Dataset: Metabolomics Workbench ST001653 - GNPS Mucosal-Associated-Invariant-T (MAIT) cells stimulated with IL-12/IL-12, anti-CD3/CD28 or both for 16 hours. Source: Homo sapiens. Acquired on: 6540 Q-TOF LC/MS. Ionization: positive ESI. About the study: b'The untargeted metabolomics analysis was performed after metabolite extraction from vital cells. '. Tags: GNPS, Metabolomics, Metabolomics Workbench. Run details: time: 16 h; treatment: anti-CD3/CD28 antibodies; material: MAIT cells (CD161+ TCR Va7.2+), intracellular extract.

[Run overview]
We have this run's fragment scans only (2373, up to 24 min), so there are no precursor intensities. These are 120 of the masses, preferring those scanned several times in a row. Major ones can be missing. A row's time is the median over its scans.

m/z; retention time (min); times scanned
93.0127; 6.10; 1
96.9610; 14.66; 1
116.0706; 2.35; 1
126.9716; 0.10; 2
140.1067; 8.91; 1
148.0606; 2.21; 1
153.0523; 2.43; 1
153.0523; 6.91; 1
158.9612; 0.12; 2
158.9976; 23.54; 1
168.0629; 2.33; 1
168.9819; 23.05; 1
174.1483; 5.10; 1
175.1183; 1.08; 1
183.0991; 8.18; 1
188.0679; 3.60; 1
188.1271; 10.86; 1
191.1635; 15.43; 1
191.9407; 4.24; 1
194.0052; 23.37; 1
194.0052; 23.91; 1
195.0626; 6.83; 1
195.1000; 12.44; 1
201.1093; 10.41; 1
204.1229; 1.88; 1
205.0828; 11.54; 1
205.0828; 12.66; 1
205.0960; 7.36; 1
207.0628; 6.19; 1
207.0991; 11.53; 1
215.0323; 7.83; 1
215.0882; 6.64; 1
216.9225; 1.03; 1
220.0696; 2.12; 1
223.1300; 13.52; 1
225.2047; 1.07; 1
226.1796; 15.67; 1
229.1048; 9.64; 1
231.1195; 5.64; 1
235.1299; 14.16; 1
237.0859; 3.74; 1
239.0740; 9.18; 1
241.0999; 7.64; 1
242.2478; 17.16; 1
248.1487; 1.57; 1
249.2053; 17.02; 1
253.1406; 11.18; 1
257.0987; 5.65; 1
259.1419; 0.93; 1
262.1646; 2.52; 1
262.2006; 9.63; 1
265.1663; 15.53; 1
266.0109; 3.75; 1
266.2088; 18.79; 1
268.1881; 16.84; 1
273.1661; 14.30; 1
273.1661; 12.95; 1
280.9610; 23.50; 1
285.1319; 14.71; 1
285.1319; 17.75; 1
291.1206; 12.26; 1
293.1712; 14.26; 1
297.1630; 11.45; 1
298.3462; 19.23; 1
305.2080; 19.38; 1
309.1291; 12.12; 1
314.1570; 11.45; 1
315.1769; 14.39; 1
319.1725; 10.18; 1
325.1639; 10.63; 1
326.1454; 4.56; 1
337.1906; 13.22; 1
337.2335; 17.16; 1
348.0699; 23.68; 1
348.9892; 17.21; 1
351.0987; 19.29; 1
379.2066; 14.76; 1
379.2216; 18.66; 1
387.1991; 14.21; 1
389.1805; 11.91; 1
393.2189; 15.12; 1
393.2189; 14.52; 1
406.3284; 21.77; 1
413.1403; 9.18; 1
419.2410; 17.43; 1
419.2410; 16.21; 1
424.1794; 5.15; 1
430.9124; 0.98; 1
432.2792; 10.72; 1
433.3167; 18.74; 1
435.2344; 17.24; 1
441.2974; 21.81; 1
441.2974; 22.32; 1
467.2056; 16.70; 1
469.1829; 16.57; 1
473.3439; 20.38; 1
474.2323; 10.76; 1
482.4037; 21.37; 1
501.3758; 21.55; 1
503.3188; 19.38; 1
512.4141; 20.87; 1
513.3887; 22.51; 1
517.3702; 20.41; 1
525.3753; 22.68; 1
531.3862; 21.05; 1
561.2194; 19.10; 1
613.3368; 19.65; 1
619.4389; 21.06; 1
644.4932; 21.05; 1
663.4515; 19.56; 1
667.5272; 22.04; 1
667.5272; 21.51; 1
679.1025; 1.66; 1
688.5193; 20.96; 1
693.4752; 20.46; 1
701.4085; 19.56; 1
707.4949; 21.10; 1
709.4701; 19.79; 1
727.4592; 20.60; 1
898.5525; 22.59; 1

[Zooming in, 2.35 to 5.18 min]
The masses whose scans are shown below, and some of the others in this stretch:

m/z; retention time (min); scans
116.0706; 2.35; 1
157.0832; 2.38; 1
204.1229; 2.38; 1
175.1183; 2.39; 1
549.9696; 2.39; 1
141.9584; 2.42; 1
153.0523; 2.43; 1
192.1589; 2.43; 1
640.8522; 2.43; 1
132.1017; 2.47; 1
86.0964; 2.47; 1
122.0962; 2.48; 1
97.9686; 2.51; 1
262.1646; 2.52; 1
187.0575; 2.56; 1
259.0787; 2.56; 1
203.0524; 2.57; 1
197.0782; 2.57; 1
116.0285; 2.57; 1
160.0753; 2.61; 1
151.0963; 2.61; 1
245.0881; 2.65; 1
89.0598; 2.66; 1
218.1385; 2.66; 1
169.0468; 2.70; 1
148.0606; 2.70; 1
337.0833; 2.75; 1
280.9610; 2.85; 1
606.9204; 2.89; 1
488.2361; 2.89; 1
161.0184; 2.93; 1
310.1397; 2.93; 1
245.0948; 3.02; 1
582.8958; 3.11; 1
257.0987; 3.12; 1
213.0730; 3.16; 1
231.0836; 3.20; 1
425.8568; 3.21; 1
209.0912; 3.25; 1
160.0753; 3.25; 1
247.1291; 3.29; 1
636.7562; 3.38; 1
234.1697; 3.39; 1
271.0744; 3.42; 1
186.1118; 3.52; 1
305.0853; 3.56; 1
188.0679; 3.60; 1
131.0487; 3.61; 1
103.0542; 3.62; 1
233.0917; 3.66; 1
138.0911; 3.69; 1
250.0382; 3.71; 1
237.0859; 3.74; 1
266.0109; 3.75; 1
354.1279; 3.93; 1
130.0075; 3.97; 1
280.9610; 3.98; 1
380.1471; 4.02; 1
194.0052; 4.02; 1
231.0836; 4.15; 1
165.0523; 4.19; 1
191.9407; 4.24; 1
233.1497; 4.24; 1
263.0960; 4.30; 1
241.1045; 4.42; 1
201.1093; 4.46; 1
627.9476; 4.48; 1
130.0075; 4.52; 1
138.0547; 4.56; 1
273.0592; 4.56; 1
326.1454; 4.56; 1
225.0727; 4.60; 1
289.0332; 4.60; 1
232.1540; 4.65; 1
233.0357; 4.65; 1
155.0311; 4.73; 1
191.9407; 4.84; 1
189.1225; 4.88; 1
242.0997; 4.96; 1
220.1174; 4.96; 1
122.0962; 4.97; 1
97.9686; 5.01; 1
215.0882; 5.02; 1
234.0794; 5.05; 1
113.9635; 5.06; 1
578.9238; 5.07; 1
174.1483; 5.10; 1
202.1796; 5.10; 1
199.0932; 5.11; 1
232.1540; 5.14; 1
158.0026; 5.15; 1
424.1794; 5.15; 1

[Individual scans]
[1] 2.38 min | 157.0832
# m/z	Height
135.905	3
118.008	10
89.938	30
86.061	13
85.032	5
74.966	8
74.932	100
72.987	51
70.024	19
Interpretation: Likely inorganic or metal-containing ion. This scan alone may not settle the call.

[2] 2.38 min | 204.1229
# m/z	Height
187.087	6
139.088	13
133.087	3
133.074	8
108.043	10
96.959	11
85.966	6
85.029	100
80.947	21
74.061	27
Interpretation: Fragment formulas: 85.029 C4H5O2+, 74.061 C3H8NO+. Composition C9H18NO4+; not identified further.

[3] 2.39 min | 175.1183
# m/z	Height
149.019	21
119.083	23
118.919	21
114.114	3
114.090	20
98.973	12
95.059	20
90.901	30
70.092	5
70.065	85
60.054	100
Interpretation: Best ion formula, uncertain: C6H15N4O2+.

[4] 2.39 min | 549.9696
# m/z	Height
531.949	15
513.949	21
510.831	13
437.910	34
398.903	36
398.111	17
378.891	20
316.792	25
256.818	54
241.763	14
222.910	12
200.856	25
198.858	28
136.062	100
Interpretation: Likely inorganic or metal-containing ion.

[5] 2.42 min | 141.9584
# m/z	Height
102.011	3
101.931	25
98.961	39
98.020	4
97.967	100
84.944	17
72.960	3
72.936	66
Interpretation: Likely inorganic or metal-containing ion.

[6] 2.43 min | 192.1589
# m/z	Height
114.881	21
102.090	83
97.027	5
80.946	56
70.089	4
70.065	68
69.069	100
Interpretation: Assigned ions: 70.065 C4H8N+, 69.069 C5H9+. Best ion formula, uncertain: C9H22NO3+.
Structure candidates for C9H18O3 [M+NH4]+, most likely first:
- 9-Hydroxynonanoic acid, O=C(O)CCCCCCCCO (0.10)
- 8-methoxyoctanoic Acid, COCCCCCCCC(=O)O (0.04)
- none of these (0.86)

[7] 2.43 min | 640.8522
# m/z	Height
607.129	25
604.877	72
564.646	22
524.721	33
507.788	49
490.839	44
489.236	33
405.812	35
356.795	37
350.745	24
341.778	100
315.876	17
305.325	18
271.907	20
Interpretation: Likely inorganic or metal-containing ion.

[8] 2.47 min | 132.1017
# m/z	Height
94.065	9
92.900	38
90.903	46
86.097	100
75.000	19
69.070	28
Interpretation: Fragments: 86.097 C5H12N+, 69.070 C5H9+. Ion C6H14NO2+, likely [M+H]+ of C6H13NO2; structure open. Likely class: Carboxylic acids and derivatives.
Structure candidates for C6H13NO2 [M+H]+, most likely first:
- Norleucine, CCCCC(N)C(=O)O (0.05)
- Leucine, CC(C)CC(N)C(=O)O (0.05)
- Isoleucine, CCC(C)C(N)C(=O)O (0.05)
- none of these (0.85)

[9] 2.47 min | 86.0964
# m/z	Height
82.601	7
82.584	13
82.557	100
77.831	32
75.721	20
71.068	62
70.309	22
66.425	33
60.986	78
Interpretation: Best ion formula, uncertain: C5H12N+. This scan alone may not settle the call. Some main peaks are unassigned, so the spectrum may be mixed.

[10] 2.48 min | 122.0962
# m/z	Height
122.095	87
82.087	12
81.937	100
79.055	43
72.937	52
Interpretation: Composition C8H12N+; not identified further.

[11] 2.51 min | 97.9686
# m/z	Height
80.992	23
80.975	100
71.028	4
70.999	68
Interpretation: Likely inorganic or metal-containing ion. This scan alone may not settle the call.

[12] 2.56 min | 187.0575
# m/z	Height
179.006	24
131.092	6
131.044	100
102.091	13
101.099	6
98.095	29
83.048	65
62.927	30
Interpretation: Best ion formula, uncertain: C6H12NaO5+. This ion alone may not settle the call. Some main peaks are unassigned, so the spectrum may be mixed.

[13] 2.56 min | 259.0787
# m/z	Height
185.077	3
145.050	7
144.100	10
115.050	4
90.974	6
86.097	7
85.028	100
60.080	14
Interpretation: Fragments with one fitting formula: 85.028 C4H5O2+. Possible markers: 85.028 (the acylcarnitine marker).

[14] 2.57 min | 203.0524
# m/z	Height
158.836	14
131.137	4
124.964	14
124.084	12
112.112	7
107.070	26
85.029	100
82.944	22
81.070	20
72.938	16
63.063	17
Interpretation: Best ion formula, uncertain: C6H12NaO6+. This scan alone may not settle the call.

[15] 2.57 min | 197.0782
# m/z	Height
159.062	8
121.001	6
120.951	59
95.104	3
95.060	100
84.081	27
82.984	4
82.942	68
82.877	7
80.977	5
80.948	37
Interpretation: Fragments with one fitting formula: 95.060 C5H7N2+.

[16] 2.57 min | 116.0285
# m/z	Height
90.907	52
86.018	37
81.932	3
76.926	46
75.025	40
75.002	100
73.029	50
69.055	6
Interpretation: Neutral losses: CH2O to 86.018.

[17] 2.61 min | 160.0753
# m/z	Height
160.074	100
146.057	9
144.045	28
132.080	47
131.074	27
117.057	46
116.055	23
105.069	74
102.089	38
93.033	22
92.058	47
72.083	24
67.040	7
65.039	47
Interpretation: Neutral losses: CO to 132.080. Fragments with one fitting formula: 105.069 C8H9+, 65.039 C5H5+.

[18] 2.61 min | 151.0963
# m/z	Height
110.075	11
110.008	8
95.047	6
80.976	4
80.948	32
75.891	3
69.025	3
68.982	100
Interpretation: Ion C6H15O4+, likely [M+H]+ of C6H14O4; structure open. Some main peaks are unassigned, so the spectrum may be mixed.

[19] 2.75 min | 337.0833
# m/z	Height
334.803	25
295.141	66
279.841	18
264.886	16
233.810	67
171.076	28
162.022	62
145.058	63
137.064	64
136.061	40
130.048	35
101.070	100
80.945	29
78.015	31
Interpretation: Fragments with one fitting formula: 171.076 C7H11N2O3+, 101.070 C4H9N2O+.

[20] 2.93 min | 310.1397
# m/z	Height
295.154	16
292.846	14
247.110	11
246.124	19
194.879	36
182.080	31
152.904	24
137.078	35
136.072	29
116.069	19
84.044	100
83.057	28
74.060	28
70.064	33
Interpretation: Neutral losses: CH2O2 + H2O to 246.124. Assigned ions: 136.072 C3H10N3O3+, 84.044 C4H6NO+, 74.060 C3H8NO+. Ion C14H20N3O5+, likely [M+H]+ of C14H19N3O5; structure open.

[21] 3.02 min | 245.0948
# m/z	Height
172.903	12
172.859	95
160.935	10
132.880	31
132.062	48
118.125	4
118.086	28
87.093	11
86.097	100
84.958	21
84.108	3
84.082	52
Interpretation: Fragments with one fitting formula: 118.086 C5H12NO2+, 86.097 C5H12N+. Possible markers: 86.097 (leucine or isoleucine immonium).

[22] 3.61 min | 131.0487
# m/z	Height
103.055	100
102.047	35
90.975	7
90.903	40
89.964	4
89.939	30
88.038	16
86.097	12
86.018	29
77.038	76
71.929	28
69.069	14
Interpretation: Fragments with one fitting formula: 103.055 C8H7+, 77.038 C6H5+, 69.069 C5H9+.

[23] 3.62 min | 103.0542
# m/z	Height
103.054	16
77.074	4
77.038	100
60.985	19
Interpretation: Composition C8H7+; not identified further.

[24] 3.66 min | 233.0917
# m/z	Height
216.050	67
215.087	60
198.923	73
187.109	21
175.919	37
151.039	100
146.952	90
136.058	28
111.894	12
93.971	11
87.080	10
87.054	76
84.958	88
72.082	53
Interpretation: Best ion formula, uncertain: C12H13N2O3+. Some main peaks are unassigned, so the spectrum may be mixed.

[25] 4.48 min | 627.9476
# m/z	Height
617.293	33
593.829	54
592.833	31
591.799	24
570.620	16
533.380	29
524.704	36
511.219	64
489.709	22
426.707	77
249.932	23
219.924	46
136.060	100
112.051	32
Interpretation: Likely inorganic or metal-containing ion.

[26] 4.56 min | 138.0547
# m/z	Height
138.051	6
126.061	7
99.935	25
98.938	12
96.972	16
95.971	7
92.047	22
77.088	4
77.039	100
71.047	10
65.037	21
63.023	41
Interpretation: Composition C7H8NO2+; not identified further.

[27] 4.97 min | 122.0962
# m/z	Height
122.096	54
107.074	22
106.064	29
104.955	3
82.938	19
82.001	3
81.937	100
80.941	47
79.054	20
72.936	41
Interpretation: Fragments: 106.064 C7H8N+, 79.054 C6H7+. Ion C8H12N+, likely [M+H]+ of C8H11N; structure open. Some main peaks are unassigned, so the spectrum may be mixed.

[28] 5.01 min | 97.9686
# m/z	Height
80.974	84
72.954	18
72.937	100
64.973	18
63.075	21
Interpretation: Likely inorganic or metal-containing ion. This scan alone may not settle the call.

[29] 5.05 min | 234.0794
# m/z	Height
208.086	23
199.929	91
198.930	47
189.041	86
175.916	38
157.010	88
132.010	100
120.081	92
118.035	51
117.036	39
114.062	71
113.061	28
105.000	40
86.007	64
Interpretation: Best ion formula, uncertain: C9H16NO4S+. This scan alone may not settle the call. Some main peaks are unassigned, so the spectrum may be mixed.

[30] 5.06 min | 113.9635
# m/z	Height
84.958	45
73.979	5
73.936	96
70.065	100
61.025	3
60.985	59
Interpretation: Likely inorganic or metal-containing ion.

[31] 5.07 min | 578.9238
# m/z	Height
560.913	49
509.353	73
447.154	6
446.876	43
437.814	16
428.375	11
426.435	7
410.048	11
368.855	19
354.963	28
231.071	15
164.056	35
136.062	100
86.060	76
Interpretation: Neutral losses: H2O to 560.913. Fragments with one fitting formula: 86.060 C4H8NO+.

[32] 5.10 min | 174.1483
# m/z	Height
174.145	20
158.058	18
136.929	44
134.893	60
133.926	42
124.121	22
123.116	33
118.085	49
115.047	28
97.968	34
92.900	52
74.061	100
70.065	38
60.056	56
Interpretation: Neutral losses: C4H8 to 118.085. Composition C9H20NO2+; not identified further. This scan alone may not settle the call. Some main peaks are unassigned, so the spectrum may be mixed.

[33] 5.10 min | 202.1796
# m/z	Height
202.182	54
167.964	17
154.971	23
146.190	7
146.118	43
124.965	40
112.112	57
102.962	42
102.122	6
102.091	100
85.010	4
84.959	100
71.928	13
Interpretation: Neutral losses: C4H8 to 146.118. Fragments with one fitting formula: 146.118 C7H16NO2+, 112.112 C7H14N+.

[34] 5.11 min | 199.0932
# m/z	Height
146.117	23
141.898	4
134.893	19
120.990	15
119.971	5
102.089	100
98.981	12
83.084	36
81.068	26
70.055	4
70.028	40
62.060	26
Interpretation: Fragments with one fitting formula: 62.060 C2H8NO+.

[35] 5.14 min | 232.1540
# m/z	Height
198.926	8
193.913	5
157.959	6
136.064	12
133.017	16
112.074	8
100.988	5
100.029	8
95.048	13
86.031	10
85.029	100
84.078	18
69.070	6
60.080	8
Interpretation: Peaks explained: 85.029 C4H5O2+, 60.080 C3H10N+. Composition C11H22NO4+; not identified further.

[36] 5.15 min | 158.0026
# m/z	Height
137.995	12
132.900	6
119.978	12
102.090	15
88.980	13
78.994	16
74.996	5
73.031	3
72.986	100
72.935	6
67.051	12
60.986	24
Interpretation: Likely inorganic or metal-containing ion. This scan alone may not settle the call.

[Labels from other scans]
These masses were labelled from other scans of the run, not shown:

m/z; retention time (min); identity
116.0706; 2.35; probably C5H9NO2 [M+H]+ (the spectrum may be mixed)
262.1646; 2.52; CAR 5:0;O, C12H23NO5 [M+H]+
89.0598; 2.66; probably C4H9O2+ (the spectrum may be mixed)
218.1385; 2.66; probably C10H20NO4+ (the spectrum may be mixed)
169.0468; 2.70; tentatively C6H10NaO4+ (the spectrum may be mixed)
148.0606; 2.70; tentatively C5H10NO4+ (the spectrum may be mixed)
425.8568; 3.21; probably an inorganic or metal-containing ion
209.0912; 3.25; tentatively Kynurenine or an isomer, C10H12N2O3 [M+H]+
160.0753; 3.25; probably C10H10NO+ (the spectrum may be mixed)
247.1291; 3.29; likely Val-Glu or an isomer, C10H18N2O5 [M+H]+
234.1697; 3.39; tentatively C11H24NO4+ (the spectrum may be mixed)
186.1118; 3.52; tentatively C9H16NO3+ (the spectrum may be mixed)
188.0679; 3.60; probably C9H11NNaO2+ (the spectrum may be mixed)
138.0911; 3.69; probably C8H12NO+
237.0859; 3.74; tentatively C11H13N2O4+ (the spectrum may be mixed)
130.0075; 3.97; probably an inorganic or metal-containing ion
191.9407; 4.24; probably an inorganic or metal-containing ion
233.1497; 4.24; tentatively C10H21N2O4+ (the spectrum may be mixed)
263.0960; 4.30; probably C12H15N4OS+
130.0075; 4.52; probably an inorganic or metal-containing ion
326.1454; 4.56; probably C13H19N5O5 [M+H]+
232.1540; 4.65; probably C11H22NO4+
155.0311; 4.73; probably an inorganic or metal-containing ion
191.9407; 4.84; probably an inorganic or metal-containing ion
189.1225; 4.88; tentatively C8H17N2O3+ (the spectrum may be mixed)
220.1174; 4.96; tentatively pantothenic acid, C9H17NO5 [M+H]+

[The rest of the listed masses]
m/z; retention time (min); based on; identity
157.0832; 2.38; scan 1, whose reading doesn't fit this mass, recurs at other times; unknown (perhaps background, or a peak's tail)
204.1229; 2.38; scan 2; C9H18NO4+
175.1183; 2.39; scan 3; tentatively C6H15N4O2+
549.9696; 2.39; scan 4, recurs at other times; probably an inorganic or metal-containing ion (perhaps background, or a peak's tail)
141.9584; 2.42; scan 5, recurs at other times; probably an inorganic or metal-containing ion (perhaps background, or a peak's tail)
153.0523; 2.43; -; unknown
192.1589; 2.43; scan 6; tentatively C9H22NO3+
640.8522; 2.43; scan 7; probably an inorganic or metal-containing ion
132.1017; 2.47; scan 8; probably C6H13NO2 [M+H]+
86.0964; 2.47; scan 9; tentatively C5H12N+ (the spectrum may be mixed)
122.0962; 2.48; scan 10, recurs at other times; probably C8H12N+ (perhaps background, or a peak's tail)
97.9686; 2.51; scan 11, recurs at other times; probably an inorganic or metal-containing ion (perhaps background, or a peak's tail)
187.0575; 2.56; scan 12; tentatively C6H12NaO5+ (the spectrum may be mixed)
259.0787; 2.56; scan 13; unknown
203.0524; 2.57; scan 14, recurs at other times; tentatively C6H12NaO6+ (perhaps background, or a peak's tail)
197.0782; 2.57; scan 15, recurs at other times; unknown (perhaps background, or a peak's tail)
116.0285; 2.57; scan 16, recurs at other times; unknown (perhaps background, or a peak's tail)
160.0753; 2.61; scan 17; unknown
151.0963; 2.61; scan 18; probably C6H14O4 [M+H]+ (the spectrum may be mixed)
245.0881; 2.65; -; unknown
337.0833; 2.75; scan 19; unknown
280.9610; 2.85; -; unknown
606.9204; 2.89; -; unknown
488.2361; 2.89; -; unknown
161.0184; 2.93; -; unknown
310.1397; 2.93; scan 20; probably C14H19N3O5 [M+H]+
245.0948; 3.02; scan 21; unknown
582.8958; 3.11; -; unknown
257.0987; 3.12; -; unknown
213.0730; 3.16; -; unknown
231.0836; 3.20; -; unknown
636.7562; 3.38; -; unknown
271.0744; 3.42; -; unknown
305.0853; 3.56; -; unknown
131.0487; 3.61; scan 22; unknown
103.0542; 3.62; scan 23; C8H7+
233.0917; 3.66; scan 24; tentatively C12H13N2O3+ (the spectrum may be mixed)
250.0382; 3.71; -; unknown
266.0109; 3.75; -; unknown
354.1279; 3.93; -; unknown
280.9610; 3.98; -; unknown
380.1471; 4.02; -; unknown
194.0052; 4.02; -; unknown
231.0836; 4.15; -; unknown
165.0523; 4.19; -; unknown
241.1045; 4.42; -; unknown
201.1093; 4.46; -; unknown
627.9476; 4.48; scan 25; probably an inorganic or metal-containing ion
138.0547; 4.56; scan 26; C7H8NO2+
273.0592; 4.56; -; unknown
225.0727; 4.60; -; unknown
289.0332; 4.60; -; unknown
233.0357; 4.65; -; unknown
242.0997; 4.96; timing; probably [M+Na]+ of the molecule that gives 220.1174 (tentatively pantothenic acid)
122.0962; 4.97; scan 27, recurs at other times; probably C8H11N [M+H]+ (the spectrum may be mixed) (perhaps background, or a peak's tail)
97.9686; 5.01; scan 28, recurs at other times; probably an inorganic or metal-containing ion (perhaps background, or a peak's tail)
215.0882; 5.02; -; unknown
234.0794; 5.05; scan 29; tentatively C9H16NO4S+ (the spectrum may be mixed)
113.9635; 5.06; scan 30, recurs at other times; probably an inorganic or metal-containing ion (perhaps background, or a peak's tail)
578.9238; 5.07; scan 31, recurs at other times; unknown (perhaps background, or a peak's tail)
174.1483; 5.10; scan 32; probably C9H20NO2+ (the spectrum may be mixed)
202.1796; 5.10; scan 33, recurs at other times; unknown (perhaps background, or a peak's tail)
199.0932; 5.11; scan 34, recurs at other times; unknown (perhaps background, or a peak's tail)
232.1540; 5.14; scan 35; C11H22NO4+
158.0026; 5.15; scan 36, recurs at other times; probably an inorganic or metal-containing ion (perhaps background, or a peak's tail)
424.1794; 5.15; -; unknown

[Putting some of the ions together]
- At 4.96 min, 2 masses probably come from one molecule, tentatively pantothenic acid (C9H17NO5): 220.1174 [M+H]+ and 242.0997 [M+Na]+.